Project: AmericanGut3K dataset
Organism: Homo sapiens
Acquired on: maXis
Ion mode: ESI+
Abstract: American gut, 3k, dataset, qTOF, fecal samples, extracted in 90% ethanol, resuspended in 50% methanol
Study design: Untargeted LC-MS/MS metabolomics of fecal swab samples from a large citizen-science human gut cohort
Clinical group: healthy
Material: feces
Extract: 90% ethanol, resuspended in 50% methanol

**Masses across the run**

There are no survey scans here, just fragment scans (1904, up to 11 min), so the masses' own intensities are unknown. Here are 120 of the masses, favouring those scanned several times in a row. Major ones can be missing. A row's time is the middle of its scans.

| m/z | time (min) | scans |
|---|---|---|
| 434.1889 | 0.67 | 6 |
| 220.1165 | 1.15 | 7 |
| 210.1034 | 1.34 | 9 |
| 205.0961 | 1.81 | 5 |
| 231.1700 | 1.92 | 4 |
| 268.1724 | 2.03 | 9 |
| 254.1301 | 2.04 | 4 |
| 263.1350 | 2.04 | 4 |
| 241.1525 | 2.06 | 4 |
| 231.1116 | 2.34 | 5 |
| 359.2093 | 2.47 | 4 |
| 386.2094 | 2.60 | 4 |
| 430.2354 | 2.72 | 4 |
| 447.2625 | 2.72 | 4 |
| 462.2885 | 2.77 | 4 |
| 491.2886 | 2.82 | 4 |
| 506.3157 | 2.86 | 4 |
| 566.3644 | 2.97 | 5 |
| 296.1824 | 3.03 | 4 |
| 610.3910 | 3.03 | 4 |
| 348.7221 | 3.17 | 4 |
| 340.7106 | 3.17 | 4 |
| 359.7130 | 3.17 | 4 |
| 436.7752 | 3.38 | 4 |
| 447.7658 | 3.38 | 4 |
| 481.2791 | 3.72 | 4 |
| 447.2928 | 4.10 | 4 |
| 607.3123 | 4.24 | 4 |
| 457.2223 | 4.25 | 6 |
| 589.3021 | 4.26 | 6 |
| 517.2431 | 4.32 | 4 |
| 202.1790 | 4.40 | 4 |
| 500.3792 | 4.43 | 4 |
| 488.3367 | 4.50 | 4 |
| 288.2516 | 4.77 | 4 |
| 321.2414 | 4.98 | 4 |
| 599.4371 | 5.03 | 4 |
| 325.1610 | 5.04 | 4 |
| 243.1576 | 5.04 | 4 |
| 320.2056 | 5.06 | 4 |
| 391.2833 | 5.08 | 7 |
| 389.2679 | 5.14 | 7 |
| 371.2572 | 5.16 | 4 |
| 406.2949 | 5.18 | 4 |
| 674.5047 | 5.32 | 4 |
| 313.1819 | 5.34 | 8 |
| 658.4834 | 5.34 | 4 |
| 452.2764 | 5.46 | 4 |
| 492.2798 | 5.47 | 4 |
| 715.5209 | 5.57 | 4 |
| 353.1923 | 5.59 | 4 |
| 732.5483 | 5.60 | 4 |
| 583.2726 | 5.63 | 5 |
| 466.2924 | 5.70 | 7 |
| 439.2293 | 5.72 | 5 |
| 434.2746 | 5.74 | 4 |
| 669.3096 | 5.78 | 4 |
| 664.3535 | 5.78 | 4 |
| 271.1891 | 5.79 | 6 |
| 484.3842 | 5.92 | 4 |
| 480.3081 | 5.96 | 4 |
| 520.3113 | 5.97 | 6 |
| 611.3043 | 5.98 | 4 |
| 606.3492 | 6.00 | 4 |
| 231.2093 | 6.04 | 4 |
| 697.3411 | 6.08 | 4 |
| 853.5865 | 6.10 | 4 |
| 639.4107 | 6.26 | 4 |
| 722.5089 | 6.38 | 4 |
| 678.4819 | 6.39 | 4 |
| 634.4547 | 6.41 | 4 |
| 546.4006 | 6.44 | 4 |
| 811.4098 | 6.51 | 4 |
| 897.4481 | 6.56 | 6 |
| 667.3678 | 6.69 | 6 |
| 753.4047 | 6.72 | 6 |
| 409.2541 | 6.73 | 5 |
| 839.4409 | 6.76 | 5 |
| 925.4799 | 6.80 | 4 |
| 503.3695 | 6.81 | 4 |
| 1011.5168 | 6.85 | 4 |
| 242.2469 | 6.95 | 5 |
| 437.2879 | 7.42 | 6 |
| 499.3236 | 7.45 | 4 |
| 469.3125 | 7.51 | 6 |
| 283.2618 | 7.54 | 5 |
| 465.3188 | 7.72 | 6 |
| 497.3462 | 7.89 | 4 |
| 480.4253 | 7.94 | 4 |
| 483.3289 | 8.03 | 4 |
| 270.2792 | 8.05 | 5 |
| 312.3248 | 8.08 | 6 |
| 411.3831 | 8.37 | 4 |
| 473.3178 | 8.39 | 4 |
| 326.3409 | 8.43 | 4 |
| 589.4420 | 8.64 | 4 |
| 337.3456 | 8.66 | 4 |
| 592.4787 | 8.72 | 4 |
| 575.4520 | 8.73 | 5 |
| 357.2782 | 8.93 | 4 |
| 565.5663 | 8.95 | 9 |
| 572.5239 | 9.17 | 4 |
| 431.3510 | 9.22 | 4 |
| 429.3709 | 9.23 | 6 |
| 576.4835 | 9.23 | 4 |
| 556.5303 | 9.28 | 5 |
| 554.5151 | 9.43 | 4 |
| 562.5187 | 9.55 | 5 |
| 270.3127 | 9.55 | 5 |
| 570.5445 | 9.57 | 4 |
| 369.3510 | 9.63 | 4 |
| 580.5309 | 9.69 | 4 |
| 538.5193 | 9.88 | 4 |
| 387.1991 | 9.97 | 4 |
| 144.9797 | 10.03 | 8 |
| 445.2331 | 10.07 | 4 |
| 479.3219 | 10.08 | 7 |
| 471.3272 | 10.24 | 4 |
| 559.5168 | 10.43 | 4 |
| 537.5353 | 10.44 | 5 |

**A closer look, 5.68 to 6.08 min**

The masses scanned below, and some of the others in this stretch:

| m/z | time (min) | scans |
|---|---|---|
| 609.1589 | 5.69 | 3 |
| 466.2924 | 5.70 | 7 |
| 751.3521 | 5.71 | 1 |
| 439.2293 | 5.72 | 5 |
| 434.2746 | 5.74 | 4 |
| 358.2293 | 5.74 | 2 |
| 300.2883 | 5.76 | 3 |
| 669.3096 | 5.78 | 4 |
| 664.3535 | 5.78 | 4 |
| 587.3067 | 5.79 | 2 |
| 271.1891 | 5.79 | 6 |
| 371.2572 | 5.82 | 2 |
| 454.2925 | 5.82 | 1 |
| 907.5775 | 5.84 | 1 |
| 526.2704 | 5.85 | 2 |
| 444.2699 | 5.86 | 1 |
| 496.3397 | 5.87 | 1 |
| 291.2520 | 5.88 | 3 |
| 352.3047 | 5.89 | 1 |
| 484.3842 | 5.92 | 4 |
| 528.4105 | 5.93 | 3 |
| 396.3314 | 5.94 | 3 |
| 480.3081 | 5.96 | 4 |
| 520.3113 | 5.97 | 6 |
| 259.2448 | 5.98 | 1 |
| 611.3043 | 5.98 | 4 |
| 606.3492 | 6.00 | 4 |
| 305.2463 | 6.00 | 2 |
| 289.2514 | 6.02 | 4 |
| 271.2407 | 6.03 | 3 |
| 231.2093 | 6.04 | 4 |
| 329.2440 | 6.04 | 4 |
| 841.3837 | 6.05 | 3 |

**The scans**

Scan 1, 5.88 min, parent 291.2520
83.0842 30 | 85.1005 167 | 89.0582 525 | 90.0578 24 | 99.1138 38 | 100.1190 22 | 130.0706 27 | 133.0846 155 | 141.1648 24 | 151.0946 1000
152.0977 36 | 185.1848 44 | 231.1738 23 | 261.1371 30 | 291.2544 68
Ion formula C16H35O4+; adduct and structure open. A better scan would help confirm this. Much of the strong signal is not assigned to this ion.

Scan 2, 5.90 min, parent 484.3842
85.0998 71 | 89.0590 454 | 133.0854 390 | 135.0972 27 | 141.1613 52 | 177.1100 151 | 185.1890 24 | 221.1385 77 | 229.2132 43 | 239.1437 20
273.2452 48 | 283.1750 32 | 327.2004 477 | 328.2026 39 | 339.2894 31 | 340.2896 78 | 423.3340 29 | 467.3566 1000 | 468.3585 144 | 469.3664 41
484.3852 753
[M+NH4]+ of C24H50O8; a weak lead is CCCCCCCCCCOCCOCCOCCOCCOCCOCCOCCO or something close to it. (p = 0.58).
Assigned peaks: 89.0590: C4H9O2+; 133.0854: C6H13O3+; 221.1385: C10H21O5+; 327.2004: C14H31O8+ (C10H23N lost); 467.3566: C24H51O8+ (NH3 lost); 484.3852: C24H54NO8+ (precursor)

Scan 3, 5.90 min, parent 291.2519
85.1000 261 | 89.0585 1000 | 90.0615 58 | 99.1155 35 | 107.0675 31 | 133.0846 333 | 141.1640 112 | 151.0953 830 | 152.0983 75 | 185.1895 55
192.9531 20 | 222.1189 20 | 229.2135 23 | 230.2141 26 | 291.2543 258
Ion C16H35O4+, likely [M+H]+ of C16H34O4; structure open. (p = 0.96).
Assigned peaks: 85.1000: C6H13+; 141.1640: C10H21+ (C6H14O4 lost); 151.0953: C6H15O4+ (C10H20 lost); 185.1895: C12H25O+ (C4H10O3 lost); 291.2543: C16H35O4+ (precursor)

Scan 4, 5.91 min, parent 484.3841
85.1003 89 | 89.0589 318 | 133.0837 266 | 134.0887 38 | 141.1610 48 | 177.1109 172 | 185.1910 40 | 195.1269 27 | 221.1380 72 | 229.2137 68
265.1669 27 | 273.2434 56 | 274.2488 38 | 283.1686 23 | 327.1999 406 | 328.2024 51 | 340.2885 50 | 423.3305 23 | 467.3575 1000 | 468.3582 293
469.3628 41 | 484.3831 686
[M+NH4]+ of C24H50O8; a weak lead is CCCCCCCCCCOCCOCCOCCOCCOCCOCCOCCO or something close to it. (p = 0.59). Likely class: Organooxygen compounds.
Assigned peaks: 85.1003: C6H13+; 89.0589: C4H9O2+; 177.1109: C8H17O4+; 221.1380: C10H21O5+; 327.1999: C14H31O8+ (C10H23N lost); 467.3575: C24H51O8+ (NH3 lost); 484.3831: C24H54NO8+ (precursor)

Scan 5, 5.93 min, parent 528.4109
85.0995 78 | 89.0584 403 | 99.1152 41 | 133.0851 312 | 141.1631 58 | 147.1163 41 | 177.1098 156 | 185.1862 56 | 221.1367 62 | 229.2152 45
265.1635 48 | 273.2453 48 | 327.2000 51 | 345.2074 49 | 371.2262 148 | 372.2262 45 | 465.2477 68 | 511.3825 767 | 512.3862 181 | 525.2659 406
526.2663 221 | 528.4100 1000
Ion C26H58NO9+, likely [M+NH4]+ of C26H54O9; structure open.

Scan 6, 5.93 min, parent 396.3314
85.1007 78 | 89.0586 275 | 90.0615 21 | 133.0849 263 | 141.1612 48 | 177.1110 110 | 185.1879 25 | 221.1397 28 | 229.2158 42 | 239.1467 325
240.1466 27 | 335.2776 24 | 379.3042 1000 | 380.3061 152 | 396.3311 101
[M+NH4]+ of C20H42O6; a weak lead is 2-[2-[2-[2-(2-decoxyethoxy)ethoxy]ethoxy]ethoxy]ethanol, CCCCCCCCCCOCCOCCOCCOCCOCCO or something close to it. (p = 0.51).
Assigned peaks: 85.1007: C6H13+; 89.0586: C4H9O2+; 133.0849: C6H13O3+; 177.1110: C8H17O4+; 379.3042: C20H43O6+ (NH3 lost); 396.3311: C20H46NO6+ (precursor)
Ranked candidates for C20H42O6 [M+NH4]+: 2-[2-[2-[2-(2-decoxyethoxy)ethoxy]ethoxy]ethoxy]ethanol, CCCCCCCCCCOCCOCCOCCOCCOCCO 0.35; CC(C)CCCCCCCOCCOCCOCCOCCOCCO 0.11; CCCCCCC(C)CCOCCOCCOCCOCCOCCO 0.05; CCCCC(C)CCCCOCCOCCOCCOCCOCCO 0.05; CCCCCCCC(C)COCCOCCOCCOCCOCCO 0.05; none of these 0.39

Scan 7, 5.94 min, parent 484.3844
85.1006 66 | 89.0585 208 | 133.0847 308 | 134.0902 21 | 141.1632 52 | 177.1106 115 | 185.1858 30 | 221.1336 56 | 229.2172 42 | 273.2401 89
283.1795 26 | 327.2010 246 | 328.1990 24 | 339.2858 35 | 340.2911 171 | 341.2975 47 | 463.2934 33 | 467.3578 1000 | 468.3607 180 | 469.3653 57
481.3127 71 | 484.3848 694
[M+NH4]+ of C24H50O8; a weak lead is CCCCCCCCCCOCCOCCOCCOCCOCCOCCOCCO or something close to it. (p = 0.58). Likely class: Organooxygen compounds.
Assigned peaks: 85.1006: C6H13+; 89.0585: C4H9O2+; 133.0847: C6H13O3+; 141.1632: C10H21+; 177.1106: C8H17O4+; 229.2172: C14H29O2+; 327.2010: C14H31O8+ (C10H23N lost); 467.3578: C24H51O8+ (NH3 lost); 484.3848: C24H54NO8+ (precursor)

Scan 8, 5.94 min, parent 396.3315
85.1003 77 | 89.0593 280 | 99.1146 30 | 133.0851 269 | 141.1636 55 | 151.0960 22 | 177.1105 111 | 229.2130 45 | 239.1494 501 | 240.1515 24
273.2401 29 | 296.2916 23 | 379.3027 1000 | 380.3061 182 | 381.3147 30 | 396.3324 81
[M+NH4]+ of C20H42O6; a weak lead is 2-[2-[2-[2-(2-decoxyethoxy)ethoxy]ethoxy]ethoxy]ethanol, CCCCCCCCCCOCCOCCOCCOCCOCCO or something close to it. (p = 0.51).
Assigned peaks: 85.1003: C6H13+; 89.0593: C4H9O2+; 133.0851: C6H13O3+; 141.1636: C10H21+; 239.1494: C10H23O6+ (C10H23N lost); 379.3027: C20H43O6+ (NH3 lost); 396.3324: C20H46NO6+ (precursor)
Ranked candidates for C20H42O6 [M+NH4]+: 2-[2-[2-[2-(2-decoxyethoxy)ethoxy]ethoxy]ethoxy]ethanol, CCCCCCCCCCOCCOCCOCCOCCOCCO 0.35; CC(C)CCCCCCCOCCOCCOCCOCCOCCO 0.11; CCCCCCC(C)CCOCCOCCOCCOCCOCCO 0.05; CCCCC(C)CCCCOCCOCCOCCOCCOCCO 0.05; CCCCCCCC(C)COCCOCCOCCOCCOCCO 0.05; none of these 0.39

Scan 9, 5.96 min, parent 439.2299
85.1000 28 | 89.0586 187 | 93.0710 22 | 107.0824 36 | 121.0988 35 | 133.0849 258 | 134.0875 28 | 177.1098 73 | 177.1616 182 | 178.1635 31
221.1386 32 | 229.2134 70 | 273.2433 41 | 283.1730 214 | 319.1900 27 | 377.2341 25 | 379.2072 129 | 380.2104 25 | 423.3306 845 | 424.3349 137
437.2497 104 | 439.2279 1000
Ion C21H36NaO8+, likely [M+Na]+ of C21H36O8; structure open.

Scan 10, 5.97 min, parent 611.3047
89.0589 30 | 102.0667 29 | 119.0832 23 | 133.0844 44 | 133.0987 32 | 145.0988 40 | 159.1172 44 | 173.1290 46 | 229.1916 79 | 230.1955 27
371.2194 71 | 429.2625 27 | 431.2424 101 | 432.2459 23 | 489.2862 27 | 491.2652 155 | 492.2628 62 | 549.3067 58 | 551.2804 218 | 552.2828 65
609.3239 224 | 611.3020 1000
Ion C29H48NaO12+, likely [M+Na]+ of C29H48O12; structure open. A better scan would help confirm this. (p = 0.79).
Assigned peaks: 89.0589: C4H9O2+; 159.1172: C12H15+; 371.2194: C21H32NaO4+; 489.2862: C28H41O7+; 491.2652: C27H39O8+; 551.2804: C27H44NaO10+ (C2H4O2 lost); 611.3020: C29H48NaO12+ (precursor)

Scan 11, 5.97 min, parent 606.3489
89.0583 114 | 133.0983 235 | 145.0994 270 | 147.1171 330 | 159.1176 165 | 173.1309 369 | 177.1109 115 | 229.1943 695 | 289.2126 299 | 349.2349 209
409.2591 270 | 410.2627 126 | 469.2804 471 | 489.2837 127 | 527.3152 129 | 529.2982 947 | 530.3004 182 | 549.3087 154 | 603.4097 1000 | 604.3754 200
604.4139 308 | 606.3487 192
Comes out with scan 10, and together they fit one molecule, C29H48O12, as [M+Na]+ there and [M+NH4]+ here. So this ion is probably C29H52NO12+.

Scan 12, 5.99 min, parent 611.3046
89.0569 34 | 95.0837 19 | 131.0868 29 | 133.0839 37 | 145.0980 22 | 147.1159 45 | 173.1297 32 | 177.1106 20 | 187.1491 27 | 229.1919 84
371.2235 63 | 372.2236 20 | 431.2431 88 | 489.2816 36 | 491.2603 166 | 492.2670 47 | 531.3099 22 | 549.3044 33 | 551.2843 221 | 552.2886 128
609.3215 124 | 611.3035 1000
Ion formula probably C29H48NaO12+. A better scan would help confirm this. (p = 0.83).
Assigned peaks: 147.1159: C11H15+; 177.1106: C8H17O4+; 492.2670: C25H41NaO8+•; 549.3044: C28H46NaO9+ (CH2O3 lost); 611.3035: C29H48NaO12+ (precursor)

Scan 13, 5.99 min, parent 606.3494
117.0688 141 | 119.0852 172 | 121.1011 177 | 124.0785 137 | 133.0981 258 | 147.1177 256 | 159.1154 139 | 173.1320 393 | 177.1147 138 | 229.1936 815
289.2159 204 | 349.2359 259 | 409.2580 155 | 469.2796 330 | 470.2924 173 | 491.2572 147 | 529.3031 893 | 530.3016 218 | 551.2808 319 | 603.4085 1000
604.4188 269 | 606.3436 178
Elutes with scan 10, and the two masses fit one molecule, C29H48O12, as [M+Na]+ there and [M+NH4]+ here. That would make the ion C29H52NO12+.

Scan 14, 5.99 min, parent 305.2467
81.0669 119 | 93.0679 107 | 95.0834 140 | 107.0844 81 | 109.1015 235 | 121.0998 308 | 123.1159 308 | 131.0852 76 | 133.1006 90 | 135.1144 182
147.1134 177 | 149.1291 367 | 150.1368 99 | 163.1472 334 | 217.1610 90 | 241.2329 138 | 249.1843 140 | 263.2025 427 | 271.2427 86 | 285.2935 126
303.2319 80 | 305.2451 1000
Ion formula C20H33O2+; adduct and structure open.

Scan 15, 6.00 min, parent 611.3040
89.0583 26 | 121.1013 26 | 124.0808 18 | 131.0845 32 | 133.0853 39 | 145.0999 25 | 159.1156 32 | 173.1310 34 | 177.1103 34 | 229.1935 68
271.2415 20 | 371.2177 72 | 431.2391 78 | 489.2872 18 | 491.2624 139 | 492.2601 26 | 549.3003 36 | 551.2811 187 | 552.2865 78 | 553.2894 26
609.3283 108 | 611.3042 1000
Ion formula probably C29H48NaO12+. A better scan would help confirm this. (p = 0.79).
Assigned peaks: 121.1013: C9H13+; 131.0845: C10H11+; 133.0853: C6H13O3+; 145.0999: C11H13+; 159.1156: C12H15+; 173.1310: C13H17+; 271.2415: C20H31+; 371.2177: C21H32NaO4+; 431.2391: C23H36NaO6+ (C6H12O6 lost); 489.2872: C21H45O12+ (C8H3Na lost); 549.3003: C28H46NaO9+ (CH2O3 lost); 551.2811: C27H44NaO10+ (C2H4O2 lost); 611.3042: C29H48NaO12+ (precursor)

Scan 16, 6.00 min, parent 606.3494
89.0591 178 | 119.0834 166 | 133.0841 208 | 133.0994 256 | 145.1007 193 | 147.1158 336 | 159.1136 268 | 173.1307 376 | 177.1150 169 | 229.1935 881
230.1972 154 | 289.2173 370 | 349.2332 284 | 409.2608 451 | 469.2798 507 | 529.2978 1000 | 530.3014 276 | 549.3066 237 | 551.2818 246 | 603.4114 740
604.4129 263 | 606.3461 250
Appears at about the same time as scan 10, and together they fit one molecule, C29H48O12, as [M+Na]+ there and [M+NH4]+ here. That would make the ion C29H52NO12+.
Assigned peaks: 89.0591: C4H9O2+; 145.1007: C11H13+; 147.1158: C11H15+; 177.1150: C11H15NO+•; 229.1935: C17H25+; 289.2173: C19H29O2+; 409.2608: C26H35NO3+•; 469.2798: C25H41O8+ (C4H11NO4 lost); 529.2978: C27H45O10+ (C2H7NO2 lost); 606.3461: C29H52NO12+ (precursor)

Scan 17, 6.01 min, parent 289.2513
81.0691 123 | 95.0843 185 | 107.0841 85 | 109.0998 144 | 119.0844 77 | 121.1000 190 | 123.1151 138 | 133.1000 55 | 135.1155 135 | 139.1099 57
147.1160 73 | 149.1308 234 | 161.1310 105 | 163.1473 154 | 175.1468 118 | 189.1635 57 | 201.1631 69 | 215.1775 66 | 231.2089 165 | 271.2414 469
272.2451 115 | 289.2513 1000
Ion formula C20H33O+; adduct and structure open. (p = 1.00).
Assigned peaks: 81.0691: C6H9+; 95.0843: C7H11+ (C13H22O lost); 119.0844: C9H11+ (C11H22O lost); 121.1000: C9H13+ (C11H20O lost); 133.1000: C10H13+ (C10H20O lost); 135.1155: C10H15+ (C10H18O lost); 147.1160: C11H15+ (C9H18O lost); 163.1473: C12H19+ (C8H14O lost); 175.1468: C13H19+ (C7H14O lost); 189.1635: C14H21+ (C6H12O lost); 201.1631: C15H21+ (C5H12O lost); 231.2089: C17H27+ (C3H6O lost); 271.2414: C20H31+ (H2O lost); 289.2513: C20H33O+ (precursor)

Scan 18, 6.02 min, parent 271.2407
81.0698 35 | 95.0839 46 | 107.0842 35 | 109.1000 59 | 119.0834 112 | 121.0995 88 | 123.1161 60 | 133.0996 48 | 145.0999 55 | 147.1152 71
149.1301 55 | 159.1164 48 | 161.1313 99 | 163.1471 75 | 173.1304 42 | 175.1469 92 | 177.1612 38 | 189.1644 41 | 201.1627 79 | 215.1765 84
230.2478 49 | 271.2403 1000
Ion formula C20H31+; adduct and structure open. A better scan would help confirm this.

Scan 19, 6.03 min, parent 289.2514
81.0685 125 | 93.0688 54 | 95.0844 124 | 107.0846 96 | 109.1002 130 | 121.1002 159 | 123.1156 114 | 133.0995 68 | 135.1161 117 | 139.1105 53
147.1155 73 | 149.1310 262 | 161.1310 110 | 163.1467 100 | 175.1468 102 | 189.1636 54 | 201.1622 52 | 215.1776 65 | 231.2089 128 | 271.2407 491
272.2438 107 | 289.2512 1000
Ion C20H33O+, likely [M+H]+ of C20H32O; structure open. (p = 0.70).
Assigned peaks: 93.0688: C7H9+ (C13H24O lost); 95.0844: C7H11+ (C13H22O lost); 107.0846: C8H11+ (C12H22O lost); 109.1002: C8H13+ (C12H20O lost); 121.1002: C9H13+ (C11H20O lost); 123.1156: C9H15+ (C11H18O lost); 135.1161: C10H15+ (C10H18O lost); 139.1105: C9H15O+ (C11H18 lost); 147.1155: C11H15+ (C9H18O lost); 163.1467: C12H19+ (C8H14O lost); 175.1468: C13H19+ (C7H14O lost); 189.1636: C14H21+ (C6H12O lost); 201.1622: C15H21+ (C5H12O lost); 215.1776: C16H23+ (C4H10O lost); 231.2089: C17H27+ (C3H6O lost); 271.2407: C20H31+ (H2O lost); 289.2512: C20H33O+ (precursor)

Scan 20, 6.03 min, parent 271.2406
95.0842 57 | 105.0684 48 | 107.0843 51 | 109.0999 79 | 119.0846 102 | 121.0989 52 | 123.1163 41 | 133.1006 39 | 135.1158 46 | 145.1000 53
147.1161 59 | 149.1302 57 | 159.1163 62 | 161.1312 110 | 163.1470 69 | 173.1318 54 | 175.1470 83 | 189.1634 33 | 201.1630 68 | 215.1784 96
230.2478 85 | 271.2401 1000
Comes out with scan 19, and together they fit one molecule, C20H32O, as [M+H]+ there and [M+H-H2O]+ here. That would make the ion C20H31+.
Assigned peaks: 107.0843: C8H11+ (C12H20 lost); 109.0999: C8H13+ (C12H18 lost); 119.0846: C9H11+ (C11H20 lost); 123.1163: C9H15+ (C11H16 lost); 133.1006: C10H13+ (C10H18 lost); 135.1158: C10H15+ (C10H16 lost); 145.1000: C11H13+ (C9H18 lost); 147.1161: C11H15+ (C9H16 lost); 159.1163: C12H15+ (C8H16 lost); 161.1312: C12H17+ (C8H14 lost); 163.1470: C12H19+ (C8H12 lost); 173.1318: C13H17+ (C7H14 lost); 175.1470: C13H19+ (C7H12 lost); 189.1634: C14H21+ (C6H10 lost); 201.1630: C15H21+ (C5H10 lost); 215.1784: C16H23+ (C4H8 lost); 271.2401: C20H31+ (precursor)

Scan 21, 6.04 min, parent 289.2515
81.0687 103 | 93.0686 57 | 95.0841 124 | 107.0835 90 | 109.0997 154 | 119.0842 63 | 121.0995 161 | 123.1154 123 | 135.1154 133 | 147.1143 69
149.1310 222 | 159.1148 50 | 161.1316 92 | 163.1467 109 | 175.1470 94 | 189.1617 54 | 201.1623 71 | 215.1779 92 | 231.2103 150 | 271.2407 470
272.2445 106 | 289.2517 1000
Ion formula C20H33O+; adduct and structure open. A better scan would help confirm this.

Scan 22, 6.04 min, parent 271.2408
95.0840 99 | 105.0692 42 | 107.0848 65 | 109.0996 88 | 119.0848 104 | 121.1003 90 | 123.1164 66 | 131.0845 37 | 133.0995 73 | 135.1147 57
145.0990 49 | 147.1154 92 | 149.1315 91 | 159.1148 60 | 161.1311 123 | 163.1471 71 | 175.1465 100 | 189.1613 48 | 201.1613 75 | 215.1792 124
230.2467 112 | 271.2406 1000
Appears at about the same time as scan 19, and together they fit one molecule, C20H32O, as [M+H]+ there and [M+H-H2O]+ here. That would make the ion C20H31+.

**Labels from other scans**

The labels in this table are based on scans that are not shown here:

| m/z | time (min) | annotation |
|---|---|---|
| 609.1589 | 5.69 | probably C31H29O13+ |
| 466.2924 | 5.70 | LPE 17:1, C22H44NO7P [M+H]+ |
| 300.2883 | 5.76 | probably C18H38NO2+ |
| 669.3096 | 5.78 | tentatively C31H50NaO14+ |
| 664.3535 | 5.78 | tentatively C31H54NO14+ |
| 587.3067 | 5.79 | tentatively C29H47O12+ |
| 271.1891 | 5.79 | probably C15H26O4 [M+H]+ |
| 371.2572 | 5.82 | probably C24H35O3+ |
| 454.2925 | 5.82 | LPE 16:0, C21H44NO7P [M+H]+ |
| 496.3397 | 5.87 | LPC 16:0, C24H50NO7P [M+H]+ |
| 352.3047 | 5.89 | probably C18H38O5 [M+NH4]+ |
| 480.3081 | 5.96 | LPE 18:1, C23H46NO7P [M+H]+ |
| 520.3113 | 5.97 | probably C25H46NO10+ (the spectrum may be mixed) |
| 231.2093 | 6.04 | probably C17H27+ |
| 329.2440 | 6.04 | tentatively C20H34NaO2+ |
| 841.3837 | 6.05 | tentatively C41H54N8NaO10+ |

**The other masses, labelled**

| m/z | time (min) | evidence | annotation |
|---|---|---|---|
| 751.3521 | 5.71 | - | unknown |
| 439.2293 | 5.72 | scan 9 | probably C21H36O8 [M+Na]+ |
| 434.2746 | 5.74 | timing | probably [M+NH4]+ of the molecule that gives 439.2293 (C21H36O8) |
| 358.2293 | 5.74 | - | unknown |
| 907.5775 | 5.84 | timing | probably [2M+H]+ of the molecule that gives 454.2925 (LPE 16:0) |
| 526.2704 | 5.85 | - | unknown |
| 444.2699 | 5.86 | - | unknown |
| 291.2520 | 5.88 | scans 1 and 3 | probably C16H34O4 [M+H]+ |
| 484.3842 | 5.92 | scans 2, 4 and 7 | tentatively CCCCCCCCCCOCCOCCOCCOCCOCCOCCOCCO or an isomer, C24H50O8 [M+NH4]+, usually a lab contaminant |
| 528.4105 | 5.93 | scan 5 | probably C26H54O9 [M+NH4]+ |
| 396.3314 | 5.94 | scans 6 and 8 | tentatively 2-[2-[2-[2-(2-decoxyethoxy)ethoxy]ethoxy]ethoxy]ethanol or an isomer, C20H42O6 [M+NH4]+, usually a lab contaminant |
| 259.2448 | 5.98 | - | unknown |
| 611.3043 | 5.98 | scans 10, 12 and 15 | probably C29H48O12 [M+Na]+ |
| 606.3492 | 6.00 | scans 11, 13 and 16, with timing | probably [M+NH4]+ of the molecule that gives 611.3043 (C29H48O12) |
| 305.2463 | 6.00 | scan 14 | probably C20H33O2+ |
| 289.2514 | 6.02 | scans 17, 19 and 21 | probably C20H32O [M+H]+ |
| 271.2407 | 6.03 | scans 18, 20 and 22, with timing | probably [M+H-H2O]+ of the molecule that gives 289.2514 (C20H32O) |

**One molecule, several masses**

- At 5.72 min, 2 masses probably come from one molecule, C21H36O8: 439.2293 [M+Na]+ and 434.2746 [M+NH4]+.
- At 5.82 min, 2 masses probably come from one molecule, LPE 16:0 (C21H44NO7P): 454.2925 [M+H]+ and 907.5775 [2M+H]+.
- At 5.98 min, 2 masses probably come from one molecule, C29H48O12: 611.3043 [M+Na]+ and 606.3492 [M+NH4]+.
- At 6.02 min, 2 masses probably come from one molecule, C20H32O: 289.2514 [M+H]+ and 271.2407 [M+H-H2O]+.